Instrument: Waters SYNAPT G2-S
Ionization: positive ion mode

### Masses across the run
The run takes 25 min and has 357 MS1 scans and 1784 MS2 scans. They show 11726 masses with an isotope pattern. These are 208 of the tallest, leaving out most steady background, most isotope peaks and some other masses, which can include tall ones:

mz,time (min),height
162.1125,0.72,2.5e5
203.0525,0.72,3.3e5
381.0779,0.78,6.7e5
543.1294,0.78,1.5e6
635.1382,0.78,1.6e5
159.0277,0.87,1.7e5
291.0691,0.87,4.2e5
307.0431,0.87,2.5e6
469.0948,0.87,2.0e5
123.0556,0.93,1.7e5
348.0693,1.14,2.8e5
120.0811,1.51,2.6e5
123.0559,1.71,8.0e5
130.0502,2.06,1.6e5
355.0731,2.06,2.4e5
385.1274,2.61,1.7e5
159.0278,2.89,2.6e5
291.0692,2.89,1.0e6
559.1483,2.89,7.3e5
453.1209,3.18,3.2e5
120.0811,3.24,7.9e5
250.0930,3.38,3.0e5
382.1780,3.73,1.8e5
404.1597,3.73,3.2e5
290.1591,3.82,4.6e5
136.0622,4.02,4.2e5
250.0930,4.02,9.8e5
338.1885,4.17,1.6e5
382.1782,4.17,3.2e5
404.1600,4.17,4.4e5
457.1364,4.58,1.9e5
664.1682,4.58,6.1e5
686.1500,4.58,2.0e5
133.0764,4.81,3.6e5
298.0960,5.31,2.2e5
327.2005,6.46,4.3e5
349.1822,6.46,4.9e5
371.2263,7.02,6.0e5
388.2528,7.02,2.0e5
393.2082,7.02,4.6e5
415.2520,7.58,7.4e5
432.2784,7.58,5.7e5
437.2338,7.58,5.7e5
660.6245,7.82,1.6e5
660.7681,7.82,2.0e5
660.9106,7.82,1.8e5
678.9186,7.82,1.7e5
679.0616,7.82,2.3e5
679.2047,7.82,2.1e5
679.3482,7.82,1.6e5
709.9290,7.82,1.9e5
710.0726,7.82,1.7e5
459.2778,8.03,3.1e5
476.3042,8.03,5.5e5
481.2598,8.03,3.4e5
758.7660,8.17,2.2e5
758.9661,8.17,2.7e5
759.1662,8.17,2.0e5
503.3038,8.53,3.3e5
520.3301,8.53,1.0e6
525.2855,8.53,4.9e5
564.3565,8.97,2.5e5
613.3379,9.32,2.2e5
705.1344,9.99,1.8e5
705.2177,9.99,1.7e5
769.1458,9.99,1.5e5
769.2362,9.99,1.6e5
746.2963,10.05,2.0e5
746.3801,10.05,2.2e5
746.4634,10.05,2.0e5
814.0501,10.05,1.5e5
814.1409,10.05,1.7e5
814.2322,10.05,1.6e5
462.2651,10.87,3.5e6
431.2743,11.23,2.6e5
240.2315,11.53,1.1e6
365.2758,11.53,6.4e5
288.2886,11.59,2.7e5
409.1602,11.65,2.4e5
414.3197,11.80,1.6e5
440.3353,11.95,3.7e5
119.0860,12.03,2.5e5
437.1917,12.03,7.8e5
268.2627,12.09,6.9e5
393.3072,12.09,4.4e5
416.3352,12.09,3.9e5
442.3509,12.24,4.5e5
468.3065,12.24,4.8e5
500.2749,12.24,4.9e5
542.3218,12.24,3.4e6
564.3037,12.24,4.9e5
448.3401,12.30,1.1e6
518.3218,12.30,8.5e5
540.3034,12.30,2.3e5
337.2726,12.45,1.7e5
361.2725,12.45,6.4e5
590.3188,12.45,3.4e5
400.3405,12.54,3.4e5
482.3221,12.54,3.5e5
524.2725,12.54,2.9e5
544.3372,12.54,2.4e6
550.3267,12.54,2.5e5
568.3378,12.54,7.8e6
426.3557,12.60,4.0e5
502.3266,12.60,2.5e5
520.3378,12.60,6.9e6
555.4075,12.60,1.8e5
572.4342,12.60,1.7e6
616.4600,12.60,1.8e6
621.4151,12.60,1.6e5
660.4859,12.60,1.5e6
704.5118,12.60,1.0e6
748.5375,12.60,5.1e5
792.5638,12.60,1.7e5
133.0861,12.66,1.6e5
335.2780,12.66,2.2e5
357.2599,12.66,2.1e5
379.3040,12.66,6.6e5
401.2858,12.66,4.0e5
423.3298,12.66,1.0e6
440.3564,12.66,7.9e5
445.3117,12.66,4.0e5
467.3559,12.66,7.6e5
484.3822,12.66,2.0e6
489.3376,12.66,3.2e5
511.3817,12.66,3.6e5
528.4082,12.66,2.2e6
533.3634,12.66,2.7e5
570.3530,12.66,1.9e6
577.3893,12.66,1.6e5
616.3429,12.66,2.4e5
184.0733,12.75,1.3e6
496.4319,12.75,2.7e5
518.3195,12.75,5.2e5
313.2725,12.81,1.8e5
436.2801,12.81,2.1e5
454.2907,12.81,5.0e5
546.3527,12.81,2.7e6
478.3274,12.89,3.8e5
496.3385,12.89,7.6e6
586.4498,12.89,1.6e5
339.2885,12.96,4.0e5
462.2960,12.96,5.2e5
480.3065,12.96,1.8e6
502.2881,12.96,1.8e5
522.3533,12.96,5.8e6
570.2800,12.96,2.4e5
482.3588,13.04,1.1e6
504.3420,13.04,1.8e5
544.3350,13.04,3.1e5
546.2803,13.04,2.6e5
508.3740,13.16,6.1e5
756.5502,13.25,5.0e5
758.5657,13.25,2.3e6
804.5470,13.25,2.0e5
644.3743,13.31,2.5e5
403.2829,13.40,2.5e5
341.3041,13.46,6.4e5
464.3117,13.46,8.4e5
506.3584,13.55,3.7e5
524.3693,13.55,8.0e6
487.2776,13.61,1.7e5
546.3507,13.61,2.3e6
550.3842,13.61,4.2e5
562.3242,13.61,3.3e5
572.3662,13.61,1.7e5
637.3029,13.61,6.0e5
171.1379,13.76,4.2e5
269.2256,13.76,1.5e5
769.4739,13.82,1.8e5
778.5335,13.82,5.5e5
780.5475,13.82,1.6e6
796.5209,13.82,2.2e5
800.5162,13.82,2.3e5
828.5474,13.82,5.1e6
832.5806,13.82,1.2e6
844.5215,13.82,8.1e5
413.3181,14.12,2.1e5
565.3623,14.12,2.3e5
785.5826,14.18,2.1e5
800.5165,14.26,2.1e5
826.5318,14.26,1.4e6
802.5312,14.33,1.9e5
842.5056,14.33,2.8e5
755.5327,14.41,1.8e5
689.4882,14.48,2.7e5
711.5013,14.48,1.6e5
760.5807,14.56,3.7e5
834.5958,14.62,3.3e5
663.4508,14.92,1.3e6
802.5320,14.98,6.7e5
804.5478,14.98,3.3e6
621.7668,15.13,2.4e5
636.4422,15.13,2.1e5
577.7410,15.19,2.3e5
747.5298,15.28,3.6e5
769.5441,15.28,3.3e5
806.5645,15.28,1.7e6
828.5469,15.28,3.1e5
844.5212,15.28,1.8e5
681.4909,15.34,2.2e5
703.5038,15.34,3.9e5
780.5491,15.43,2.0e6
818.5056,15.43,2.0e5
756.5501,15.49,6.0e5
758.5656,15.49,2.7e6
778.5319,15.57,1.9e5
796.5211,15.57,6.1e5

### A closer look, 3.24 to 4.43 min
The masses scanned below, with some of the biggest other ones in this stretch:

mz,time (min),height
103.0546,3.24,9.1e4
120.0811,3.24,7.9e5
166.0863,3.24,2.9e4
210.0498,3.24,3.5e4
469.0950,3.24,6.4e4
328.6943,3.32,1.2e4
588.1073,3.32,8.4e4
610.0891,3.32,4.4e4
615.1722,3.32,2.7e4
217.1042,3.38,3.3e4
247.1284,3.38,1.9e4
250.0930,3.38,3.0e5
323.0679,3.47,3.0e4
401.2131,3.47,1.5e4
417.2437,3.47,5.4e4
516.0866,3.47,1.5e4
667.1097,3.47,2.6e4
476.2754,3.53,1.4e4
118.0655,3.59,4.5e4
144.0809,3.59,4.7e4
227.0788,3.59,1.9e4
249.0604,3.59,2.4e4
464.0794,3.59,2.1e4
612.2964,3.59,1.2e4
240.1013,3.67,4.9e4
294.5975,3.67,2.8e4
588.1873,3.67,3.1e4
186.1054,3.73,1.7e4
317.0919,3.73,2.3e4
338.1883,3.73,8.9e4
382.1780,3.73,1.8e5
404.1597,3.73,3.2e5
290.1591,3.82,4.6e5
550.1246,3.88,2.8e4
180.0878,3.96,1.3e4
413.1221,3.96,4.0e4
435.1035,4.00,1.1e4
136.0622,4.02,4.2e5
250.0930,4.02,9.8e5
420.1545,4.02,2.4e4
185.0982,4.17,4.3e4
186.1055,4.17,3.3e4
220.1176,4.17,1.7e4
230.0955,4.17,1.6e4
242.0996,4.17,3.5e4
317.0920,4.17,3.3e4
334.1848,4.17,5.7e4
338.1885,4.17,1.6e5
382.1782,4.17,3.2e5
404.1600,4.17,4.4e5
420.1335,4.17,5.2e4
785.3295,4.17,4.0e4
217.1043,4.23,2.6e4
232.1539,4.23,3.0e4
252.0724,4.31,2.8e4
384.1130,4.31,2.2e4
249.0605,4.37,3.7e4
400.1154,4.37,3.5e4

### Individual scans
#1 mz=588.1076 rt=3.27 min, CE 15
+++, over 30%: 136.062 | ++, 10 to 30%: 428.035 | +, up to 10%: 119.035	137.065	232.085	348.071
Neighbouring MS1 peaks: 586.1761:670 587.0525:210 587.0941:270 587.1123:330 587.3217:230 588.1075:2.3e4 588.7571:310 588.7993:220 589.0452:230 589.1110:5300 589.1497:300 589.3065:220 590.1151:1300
Tentatively CCOC1OC(COP(=O)(O)OP(=O)(O)OCC2OC(n3cnc4c(N)ncnc43)C(O)C2O)C(O)C1O or a related isomer (C17H27N5O14P2, [M+H]+). Estimated probability 0.53. Likely class: Purine nucleotides.
Fragment ions: 232.085 C8H15N3O3P+; 136.062 C5H6N5+

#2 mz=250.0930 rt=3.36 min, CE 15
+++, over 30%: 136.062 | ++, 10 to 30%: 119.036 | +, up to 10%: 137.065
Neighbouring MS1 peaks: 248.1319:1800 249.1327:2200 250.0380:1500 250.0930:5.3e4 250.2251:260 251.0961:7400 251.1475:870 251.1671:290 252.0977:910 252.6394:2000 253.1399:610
Tentative composition C10H12N5O3+. Another ion of the same compound would help confirm this. Estimated probability 0.85.
Fragment ions: 136.062 C5H6N5+; 119.036 C5H3N4+

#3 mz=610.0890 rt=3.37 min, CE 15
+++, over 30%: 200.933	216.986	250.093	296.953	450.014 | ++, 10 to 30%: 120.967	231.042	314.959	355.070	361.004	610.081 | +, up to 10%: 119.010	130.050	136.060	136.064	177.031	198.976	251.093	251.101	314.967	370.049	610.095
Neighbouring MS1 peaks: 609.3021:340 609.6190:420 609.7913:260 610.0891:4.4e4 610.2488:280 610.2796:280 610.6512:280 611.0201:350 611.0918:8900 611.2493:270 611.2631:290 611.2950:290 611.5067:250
Appears at about the same time as scan 1, and the two masses fit one molecule, C17H27N5O14P2, as [M+H]+ there and [M+Na]+ here. Tentatively CCOC1OC(COP(=O)(O)OP(=O)(O)OCC2OC(n3cnc4c(N)ncnc43)C(O)C2O)C(O)C1O or a related isomer (C17H27N5O14P2, [M+Na]+). Estimated probability 0.55. Likely class: Purine nucleotides.
Fragment ions: 610.095 C17H27N5NaO14P2+ (precursor); 198.976 C5H5NaO5P+

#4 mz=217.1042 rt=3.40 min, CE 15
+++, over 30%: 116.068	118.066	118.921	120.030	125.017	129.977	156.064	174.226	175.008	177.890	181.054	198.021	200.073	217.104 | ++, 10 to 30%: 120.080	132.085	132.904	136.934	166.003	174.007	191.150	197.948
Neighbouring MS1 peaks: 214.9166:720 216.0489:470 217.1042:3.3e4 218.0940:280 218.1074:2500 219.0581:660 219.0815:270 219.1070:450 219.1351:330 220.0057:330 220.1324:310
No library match. Formula: undetermined. Fragments with one fitting formula: 120.080 C8H10N+. Possible markers: 120.080 (phenylalanine immonium).

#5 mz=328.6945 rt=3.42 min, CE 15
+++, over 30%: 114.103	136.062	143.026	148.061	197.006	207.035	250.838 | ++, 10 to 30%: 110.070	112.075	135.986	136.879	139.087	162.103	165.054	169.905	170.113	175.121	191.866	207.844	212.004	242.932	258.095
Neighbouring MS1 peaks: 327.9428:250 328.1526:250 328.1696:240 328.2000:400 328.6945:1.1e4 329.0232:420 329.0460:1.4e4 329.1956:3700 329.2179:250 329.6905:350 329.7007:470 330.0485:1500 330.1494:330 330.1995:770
Likely multiply charged ion. Another ion of the same compound would help confirm this. Estimated probability 0.90. The spectrum may be mixed.

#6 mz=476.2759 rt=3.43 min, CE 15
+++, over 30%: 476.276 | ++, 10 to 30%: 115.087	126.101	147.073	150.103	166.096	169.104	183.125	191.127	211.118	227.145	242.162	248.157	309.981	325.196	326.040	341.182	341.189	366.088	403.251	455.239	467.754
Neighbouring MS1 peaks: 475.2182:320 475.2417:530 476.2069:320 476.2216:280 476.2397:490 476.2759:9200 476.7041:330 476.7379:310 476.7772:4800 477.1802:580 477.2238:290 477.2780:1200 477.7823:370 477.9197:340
Likely multiply charged ion. Another ion of the same compound would help confirm this. Estimated probability 0.90. The spectrum may be mixed.

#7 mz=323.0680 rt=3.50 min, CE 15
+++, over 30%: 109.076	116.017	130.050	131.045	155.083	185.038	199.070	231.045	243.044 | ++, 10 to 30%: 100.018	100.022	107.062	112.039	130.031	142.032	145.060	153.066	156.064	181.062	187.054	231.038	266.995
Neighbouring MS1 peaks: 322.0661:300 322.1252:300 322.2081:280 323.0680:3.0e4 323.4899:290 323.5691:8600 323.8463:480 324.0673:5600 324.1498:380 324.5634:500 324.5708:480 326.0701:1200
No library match. Formula: undetermined. Fragments with one fitting formula: 130.050 C5H8NO3+, 112.039 C5H6NO2+, 109.076 C6H9N2+.

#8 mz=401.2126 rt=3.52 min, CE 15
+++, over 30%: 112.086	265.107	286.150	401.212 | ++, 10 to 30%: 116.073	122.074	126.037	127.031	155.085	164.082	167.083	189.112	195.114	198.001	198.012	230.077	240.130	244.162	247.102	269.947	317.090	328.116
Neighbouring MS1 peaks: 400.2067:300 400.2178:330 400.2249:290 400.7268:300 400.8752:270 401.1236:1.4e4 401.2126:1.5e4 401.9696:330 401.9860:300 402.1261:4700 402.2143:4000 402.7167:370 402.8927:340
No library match. Formula: undetermined. Fragments with one fitting formula: 155.085 C12H11+. The spectrum may be mixed.

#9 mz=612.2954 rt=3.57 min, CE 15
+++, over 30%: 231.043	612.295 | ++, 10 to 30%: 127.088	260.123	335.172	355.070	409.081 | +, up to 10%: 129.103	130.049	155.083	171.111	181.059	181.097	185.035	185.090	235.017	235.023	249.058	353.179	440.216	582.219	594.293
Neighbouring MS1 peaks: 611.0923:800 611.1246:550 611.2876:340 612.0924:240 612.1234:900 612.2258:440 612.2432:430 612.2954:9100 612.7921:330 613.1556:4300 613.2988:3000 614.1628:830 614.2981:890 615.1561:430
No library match. Formula: undetermined. Fragments with one fitting formula: 129.103 C6H13N2O+.

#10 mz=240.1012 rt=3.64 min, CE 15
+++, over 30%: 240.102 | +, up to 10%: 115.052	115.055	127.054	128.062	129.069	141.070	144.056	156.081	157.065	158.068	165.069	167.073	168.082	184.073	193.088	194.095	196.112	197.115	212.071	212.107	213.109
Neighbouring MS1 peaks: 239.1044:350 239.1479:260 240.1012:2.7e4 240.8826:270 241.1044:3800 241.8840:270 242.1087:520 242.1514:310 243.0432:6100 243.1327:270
Tentative composition C15H14NO2+. Estimated probability 0.54.
Possible structures for C15H13NO2 [M+H]+ (probability): 4-(6,7-dihydro-5H-cyclopenta[b]pyridin-3-yl)benzoic acid, O=C(O)c1ccc(-c2cnc3c(c2)CCC3)cc1 (6%); 5-(2,3-dihydro-1H-inden-5-yl)pyridine-3-carboxylic acid, O=C(O)c1cncc(-c2ccc3c(c2)CCC3)c1 (5%); none of these (89%)
Fragment ions: 240.102 C15H14NO2+ (precursor); 212.107 C14H14NO+ (CO lost); 212.071 C13H10NO2+ (C2H4 lost); 196.112 C14H14N+ (CO2 lost); 167.073 C12H9N+•; 165.069 C13H9+ (C2H5NO2 lost); 157.065 C11H9O+ (C4H5NO lost); 156.081 C11H10N+ (C4H4O2 lost); 144.056 C10H8O+•; 141.070 C11H9+ (C4H5NO2 lost); 128.062 C10H8+•; 127.054 C10H7+; 115.055 C9H7+

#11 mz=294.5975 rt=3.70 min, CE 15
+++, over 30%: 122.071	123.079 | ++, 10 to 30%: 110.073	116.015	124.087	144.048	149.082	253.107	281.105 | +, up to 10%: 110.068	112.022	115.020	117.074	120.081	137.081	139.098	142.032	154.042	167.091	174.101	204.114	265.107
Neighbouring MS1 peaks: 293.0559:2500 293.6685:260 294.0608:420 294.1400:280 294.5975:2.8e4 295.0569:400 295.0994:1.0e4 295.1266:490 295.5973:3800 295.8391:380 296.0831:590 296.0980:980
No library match. Formula: undetermined.

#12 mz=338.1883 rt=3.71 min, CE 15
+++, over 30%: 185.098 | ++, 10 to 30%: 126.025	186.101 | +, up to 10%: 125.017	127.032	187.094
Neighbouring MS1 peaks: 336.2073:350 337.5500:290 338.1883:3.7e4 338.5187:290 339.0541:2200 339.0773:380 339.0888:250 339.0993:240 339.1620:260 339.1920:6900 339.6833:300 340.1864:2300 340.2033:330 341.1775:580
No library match. Formula candidates: C17H28N3O2S+, score 0.40.

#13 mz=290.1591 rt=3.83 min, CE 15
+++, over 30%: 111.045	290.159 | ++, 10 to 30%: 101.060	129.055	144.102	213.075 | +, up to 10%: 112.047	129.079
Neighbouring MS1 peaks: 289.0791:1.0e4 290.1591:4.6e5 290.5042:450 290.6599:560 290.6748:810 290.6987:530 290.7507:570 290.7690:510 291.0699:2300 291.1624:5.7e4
Likely the lipid CAR 6:1;O2 (C13H23NO6, [M+H]+). Estimated probability 0.81.
Fragment ions: 290.159 C13H24NO6+ (precursor); 144.102 C7H14NO2+; 129.055 C6H9O3+; 111.045 C6H7O2+; 101.060 C5H9O2+

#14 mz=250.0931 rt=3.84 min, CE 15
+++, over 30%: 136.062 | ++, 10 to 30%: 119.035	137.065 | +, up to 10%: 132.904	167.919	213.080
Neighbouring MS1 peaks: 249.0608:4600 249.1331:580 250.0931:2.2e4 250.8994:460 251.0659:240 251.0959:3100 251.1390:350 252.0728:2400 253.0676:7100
Composition C10H12N5O3+; not identified further. Another ion of the same compound would help confirm this. Estimated probability 0.94.
Fragment ions: 136.062 C5H6N5+; 119.035 C5H3N4+

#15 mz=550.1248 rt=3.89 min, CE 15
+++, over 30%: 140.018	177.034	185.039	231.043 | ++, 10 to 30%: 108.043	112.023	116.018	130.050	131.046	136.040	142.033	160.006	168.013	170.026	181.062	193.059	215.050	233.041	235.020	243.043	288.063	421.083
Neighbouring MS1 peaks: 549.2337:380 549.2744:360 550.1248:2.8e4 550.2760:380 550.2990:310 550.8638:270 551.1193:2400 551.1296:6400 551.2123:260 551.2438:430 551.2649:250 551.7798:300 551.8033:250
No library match. Formula: undetermined. Precursor loses C5H7NO3 to 421.083. Fragments with one fitting formula: 130.050 C5H8NO3+.

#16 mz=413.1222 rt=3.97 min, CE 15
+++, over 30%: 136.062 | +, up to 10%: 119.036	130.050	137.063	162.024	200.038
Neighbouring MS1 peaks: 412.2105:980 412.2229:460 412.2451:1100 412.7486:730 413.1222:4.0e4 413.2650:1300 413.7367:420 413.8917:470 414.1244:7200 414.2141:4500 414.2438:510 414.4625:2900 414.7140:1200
Likely formula C15H20N6O6S ([M+H]+, ion C15H21N6O6S+). Estimated probability 0.96. Likely class: 5'-deoxyribonucleosides.
Possible structures for C15H20N6O6S [M+H]+ (probability): CC(=O)NC(CSCC1OC(n2cnc3c(N)ncnc32)C(O)C1O)C(=O)O (in silico) (22%); none of these (78%)
Fragment ions: 136.062 C5H6N5+; 130.050 C5H8NO3+; 119.036 C5H3N4+

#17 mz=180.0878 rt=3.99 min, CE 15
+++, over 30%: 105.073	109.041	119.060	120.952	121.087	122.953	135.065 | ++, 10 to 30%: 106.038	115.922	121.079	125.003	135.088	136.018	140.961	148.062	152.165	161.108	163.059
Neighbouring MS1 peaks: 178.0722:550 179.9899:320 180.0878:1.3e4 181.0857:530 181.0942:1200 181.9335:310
Tentative composition C7H10N5O+. A better scan would help confirm this. Much of the strong signal is not assigned to this ion.

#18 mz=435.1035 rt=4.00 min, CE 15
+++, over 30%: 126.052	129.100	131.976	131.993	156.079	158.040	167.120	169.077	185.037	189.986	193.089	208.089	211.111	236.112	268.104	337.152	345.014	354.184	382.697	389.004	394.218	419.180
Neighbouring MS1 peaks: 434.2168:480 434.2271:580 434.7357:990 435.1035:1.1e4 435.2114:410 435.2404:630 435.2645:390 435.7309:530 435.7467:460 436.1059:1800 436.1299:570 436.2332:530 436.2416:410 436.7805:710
Likely formula C15H20N6O6S ([M+Na]+, ion C15H20N6NaO6S+). Estimated probability 0.92. Likely class: 5'-deoxyribonucleosides. Another ion of the same compound would help confirm this.
Fragment ions: 268.104 C10H14N5O4+; 193.089 C8H17O3S+; 169.077 C6H14N2NaS+; 156.079 C9H11NNa+; 131.993 C3H2NO5+; 131.976 C4HN2NaS+•; 126.052 C4H9NNaO2+

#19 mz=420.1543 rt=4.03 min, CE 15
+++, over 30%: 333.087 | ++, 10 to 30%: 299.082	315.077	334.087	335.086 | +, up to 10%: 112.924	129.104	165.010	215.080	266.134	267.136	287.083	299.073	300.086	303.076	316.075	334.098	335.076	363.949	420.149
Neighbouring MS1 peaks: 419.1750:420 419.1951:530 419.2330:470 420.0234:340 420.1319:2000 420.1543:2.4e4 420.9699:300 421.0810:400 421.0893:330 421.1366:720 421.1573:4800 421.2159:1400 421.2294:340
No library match. Formula candidates: C18H27N3NaO5S+, score 0.08.

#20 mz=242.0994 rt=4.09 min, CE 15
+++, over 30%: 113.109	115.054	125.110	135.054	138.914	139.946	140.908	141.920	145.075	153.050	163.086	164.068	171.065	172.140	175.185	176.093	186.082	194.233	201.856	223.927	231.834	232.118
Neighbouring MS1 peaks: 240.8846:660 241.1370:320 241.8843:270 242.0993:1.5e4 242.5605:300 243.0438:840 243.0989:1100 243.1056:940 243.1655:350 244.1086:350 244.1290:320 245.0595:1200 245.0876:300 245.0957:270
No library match. Formula: undetermined. Fragments with one fitting formula: 115.054 C9H7+.

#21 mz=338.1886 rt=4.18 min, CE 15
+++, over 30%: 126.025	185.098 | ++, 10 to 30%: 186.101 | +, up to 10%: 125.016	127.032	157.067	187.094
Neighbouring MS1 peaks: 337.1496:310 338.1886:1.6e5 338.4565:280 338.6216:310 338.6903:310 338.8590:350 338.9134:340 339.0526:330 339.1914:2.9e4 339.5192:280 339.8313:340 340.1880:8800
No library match. Formula candidates: C17H28N3O2S+, score 0.42.

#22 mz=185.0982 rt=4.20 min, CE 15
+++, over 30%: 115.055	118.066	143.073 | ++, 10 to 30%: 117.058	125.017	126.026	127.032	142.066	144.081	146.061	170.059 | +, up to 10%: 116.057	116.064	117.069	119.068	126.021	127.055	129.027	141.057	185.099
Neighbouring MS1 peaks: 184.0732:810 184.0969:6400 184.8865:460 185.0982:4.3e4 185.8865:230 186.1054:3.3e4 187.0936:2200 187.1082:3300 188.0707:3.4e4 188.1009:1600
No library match. Formula: undetermined. Precursor loses C3H9N to 126.026. Fragments with one fitting formula: 115.055 C9H7+.

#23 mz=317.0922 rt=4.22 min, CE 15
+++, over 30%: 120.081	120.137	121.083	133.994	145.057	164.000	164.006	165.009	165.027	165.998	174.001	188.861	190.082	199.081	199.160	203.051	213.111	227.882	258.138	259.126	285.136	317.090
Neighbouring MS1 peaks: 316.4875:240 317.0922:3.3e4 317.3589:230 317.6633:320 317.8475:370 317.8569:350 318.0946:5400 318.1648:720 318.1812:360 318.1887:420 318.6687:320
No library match. Formula: undetermined. Fragments with one fitting formula: 120.081 C8H10N+. Possible markers: 120.081 (phenylalanine immonium).

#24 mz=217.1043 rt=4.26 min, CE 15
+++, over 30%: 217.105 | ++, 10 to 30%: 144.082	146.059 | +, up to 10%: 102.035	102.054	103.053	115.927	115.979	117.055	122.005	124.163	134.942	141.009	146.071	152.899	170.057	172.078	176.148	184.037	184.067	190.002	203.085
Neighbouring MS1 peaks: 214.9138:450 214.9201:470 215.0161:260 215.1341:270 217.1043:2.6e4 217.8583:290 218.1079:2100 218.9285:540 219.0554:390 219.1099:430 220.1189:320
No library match. Formula: undetermined.

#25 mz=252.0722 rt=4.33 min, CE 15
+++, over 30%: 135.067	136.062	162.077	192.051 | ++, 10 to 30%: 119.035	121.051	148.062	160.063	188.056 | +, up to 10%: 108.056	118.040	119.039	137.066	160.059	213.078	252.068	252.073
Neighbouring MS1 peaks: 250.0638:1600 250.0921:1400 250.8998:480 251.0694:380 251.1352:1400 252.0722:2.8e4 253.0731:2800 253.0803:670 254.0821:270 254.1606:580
Tentatively 2-(9H-purin-6-ylamino)butanedioic acid, O=C(O)CC(Nc1ncnc2[nH]cnc12)C(=O)O or a related isomer (C9H9N5O4, [M+H]+). Estimated probability 0.50. Likely class: Carboxylic acids and derivatives.
Possible structures for C9H9N5O4 [M+H]+ (probability): 2-(9H-purin-6-ylamino)butanedioic acid, O=C(O)CC(Nc1ncnc2[nH]cnc12)C(=O)O (32%); O=C(O)CC(N=c1ncnc2[nH][nH]cc1-2)C(=O)O (in silico) (4%); none of these (64%)
Fragment ions: 252.073 C9H10N5O4+ (precursor); 192.051 C7H6N5O2+ (C2H4O2 lost); 162.077 C7H8N5+ (C2H2O4 lost); 148.062 C6H6N5+; 135.067 C6H7N4+; 121.051 C5H5N4+; 119.035 C5H3N4+; 118.040 C6H4N3+; 108.056 C5H6N3+

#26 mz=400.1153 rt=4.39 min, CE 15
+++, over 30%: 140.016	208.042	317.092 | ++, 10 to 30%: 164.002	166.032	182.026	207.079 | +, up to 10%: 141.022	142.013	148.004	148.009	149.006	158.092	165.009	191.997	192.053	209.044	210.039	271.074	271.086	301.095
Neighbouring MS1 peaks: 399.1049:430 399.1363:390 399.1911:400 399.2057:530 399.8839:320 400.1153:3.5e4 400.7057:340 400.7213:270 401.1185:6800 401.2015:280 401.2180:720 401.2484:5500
Tentatively CC(=O)Nc1ccc(O)c(SCC(NC(=O)CCC(N)C(=O)O)C(=O)O)c1 or a related isomer (C16H21N3O7S, [M+H]+). Estimated probability 0.52. Likely class: Carboxylic acids and derivatives.
Possible structures for C16H21N3O7S [M+H]+ (probability): CC(=O)Nc1ccc(O)c(SCC(NC(=O)CCC(N)C(=O)O)C(=O)O)c1 (49%); none of these (51%)
Fragment ions: 317.092 C13H19NO6S+•; 271.074 C11H15N2O4S+; 208.042 C10H10NO2S+; 207.079 C13H9N3+•; 191.997 C5H6NO5S+; 182.026 C8H8NO2S+; 166.032 C8H8NOS+; 164.002 C4H6NO4S+; 149.006 C8H5OS+; 142.013 C5H4NO4+; 140.016 C6H6NOS+

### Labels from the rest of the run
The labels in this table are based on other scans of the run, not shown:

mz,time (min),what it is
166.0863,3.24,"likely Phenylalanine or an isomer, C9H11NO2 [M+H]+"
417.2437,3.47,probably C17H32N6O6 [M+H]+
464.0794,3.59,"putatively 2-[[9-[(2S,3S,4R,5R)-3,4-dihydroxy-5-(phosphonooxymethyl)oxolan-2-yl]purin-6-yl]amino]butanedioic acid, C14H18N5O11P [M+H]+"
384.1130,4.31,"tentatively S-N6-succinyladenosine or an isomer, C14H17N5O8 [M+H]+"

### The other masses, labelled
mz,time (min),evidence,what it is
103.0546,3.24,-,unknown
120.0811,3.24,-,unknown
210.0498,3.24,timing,probably [M+2Na-H]+ of the molecule that gives 166.0863 (likely Phenylalanine or an isomer)
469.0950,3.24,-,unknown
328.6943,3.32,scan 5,probably a multiply charged ion
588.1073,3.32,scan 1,"tentatively CCOC1OC(COP(=O)(O)OP(=O)(O)OCC2OC(n3cnc4c(N)ncnc43)C(O)C2O)C(O)C1O or an isomer, C17H27N5O14P2 [M+H]+"
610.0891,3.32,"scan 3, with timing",probably [M+Na]+ of the molecule that gives 588.1073 (C17H27N5O14P2)
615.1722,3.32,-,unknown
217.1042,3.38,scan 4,unknown
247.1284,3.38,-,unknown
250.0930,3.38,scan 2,tentatively C10H12N5O3+
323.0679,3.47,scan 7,unknown
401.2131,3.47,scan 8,unknown
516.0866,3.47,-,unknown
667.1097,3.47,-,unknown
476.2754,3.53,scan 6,probably a multiply charged ion
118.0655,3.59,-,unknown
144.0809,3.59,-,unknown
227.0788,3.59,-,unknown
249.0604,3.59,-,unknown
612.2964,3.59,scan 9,unknown
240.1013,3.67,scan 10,tentatively C15H14NO2+
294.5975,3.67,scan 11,unknown
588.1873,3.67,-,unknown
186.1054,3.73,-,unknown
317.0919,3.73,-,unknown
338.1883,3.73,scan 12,unknown
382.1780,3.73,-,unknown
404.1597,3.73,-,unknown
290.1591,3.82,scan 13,"likely CAR 6:1;O2, C13H23NO6 [M+H]+"
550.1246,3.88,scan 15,unknown
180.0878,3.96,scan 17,tentatively C7H10N5O+ (the spectrum may be mixed)
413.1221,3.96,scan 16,probably C15H20N6O6S [M+H]+
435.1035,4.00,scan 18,probably C15H20N6O6S [M+Na]+
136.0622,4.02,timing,probably an in-source fragment of the molecule that gives 250.0930 (C10H12N5O3+)
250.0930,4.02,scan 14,probably C10H12N5O3+
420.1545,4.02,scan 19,unknown
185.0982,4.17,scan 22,unknown
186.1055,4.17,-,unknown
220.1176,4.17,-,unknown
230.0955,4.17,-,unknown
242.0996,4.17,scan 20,unknown
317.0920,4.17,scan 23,unknown
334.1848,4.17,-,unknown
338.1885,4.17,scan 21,unknown
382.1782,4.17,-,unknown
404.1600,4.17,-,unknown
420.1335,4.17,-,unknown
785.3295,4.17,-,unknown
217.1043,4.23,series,"probably a PEG-type polymer or detergent, one of a series 44.026 Da apart in neutral mass"
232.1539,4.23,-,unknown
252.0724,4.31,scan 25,"tentatively 2-(9H-purin-6-ylamino)butanedioic acid or an isomer, C9H9N5O4 [M+H]+"
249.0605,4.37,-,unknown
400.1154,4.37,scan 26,"tentatively CC(=O)Nc1ccc(O)c(SCC(NC(=O)CCC(N)C(=O)O)C(=O)O)c1 or an isomer, C16H21N3O7S [M+H]+"

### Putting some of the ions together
- At 3.24 min, 2 masses probably come from one molecule, likely Phenylalanine or an isomer (C9H11NO2): 166.0863 [M+H]+ and 210.0498 [M+2Na-H]+.
- At 3.32 min, 2 masses probably come from one molecule, tentatively CCOC1OC(COP(=O)(O)OP(=O)(O)OCC2OC(n3cnc4c(N)ncnc43)C(O)C2O)C(O)C1O or an isomer (C17H27N5O14P2): 588.1073 [M+H]+ and 610.0891 [M+Na]+.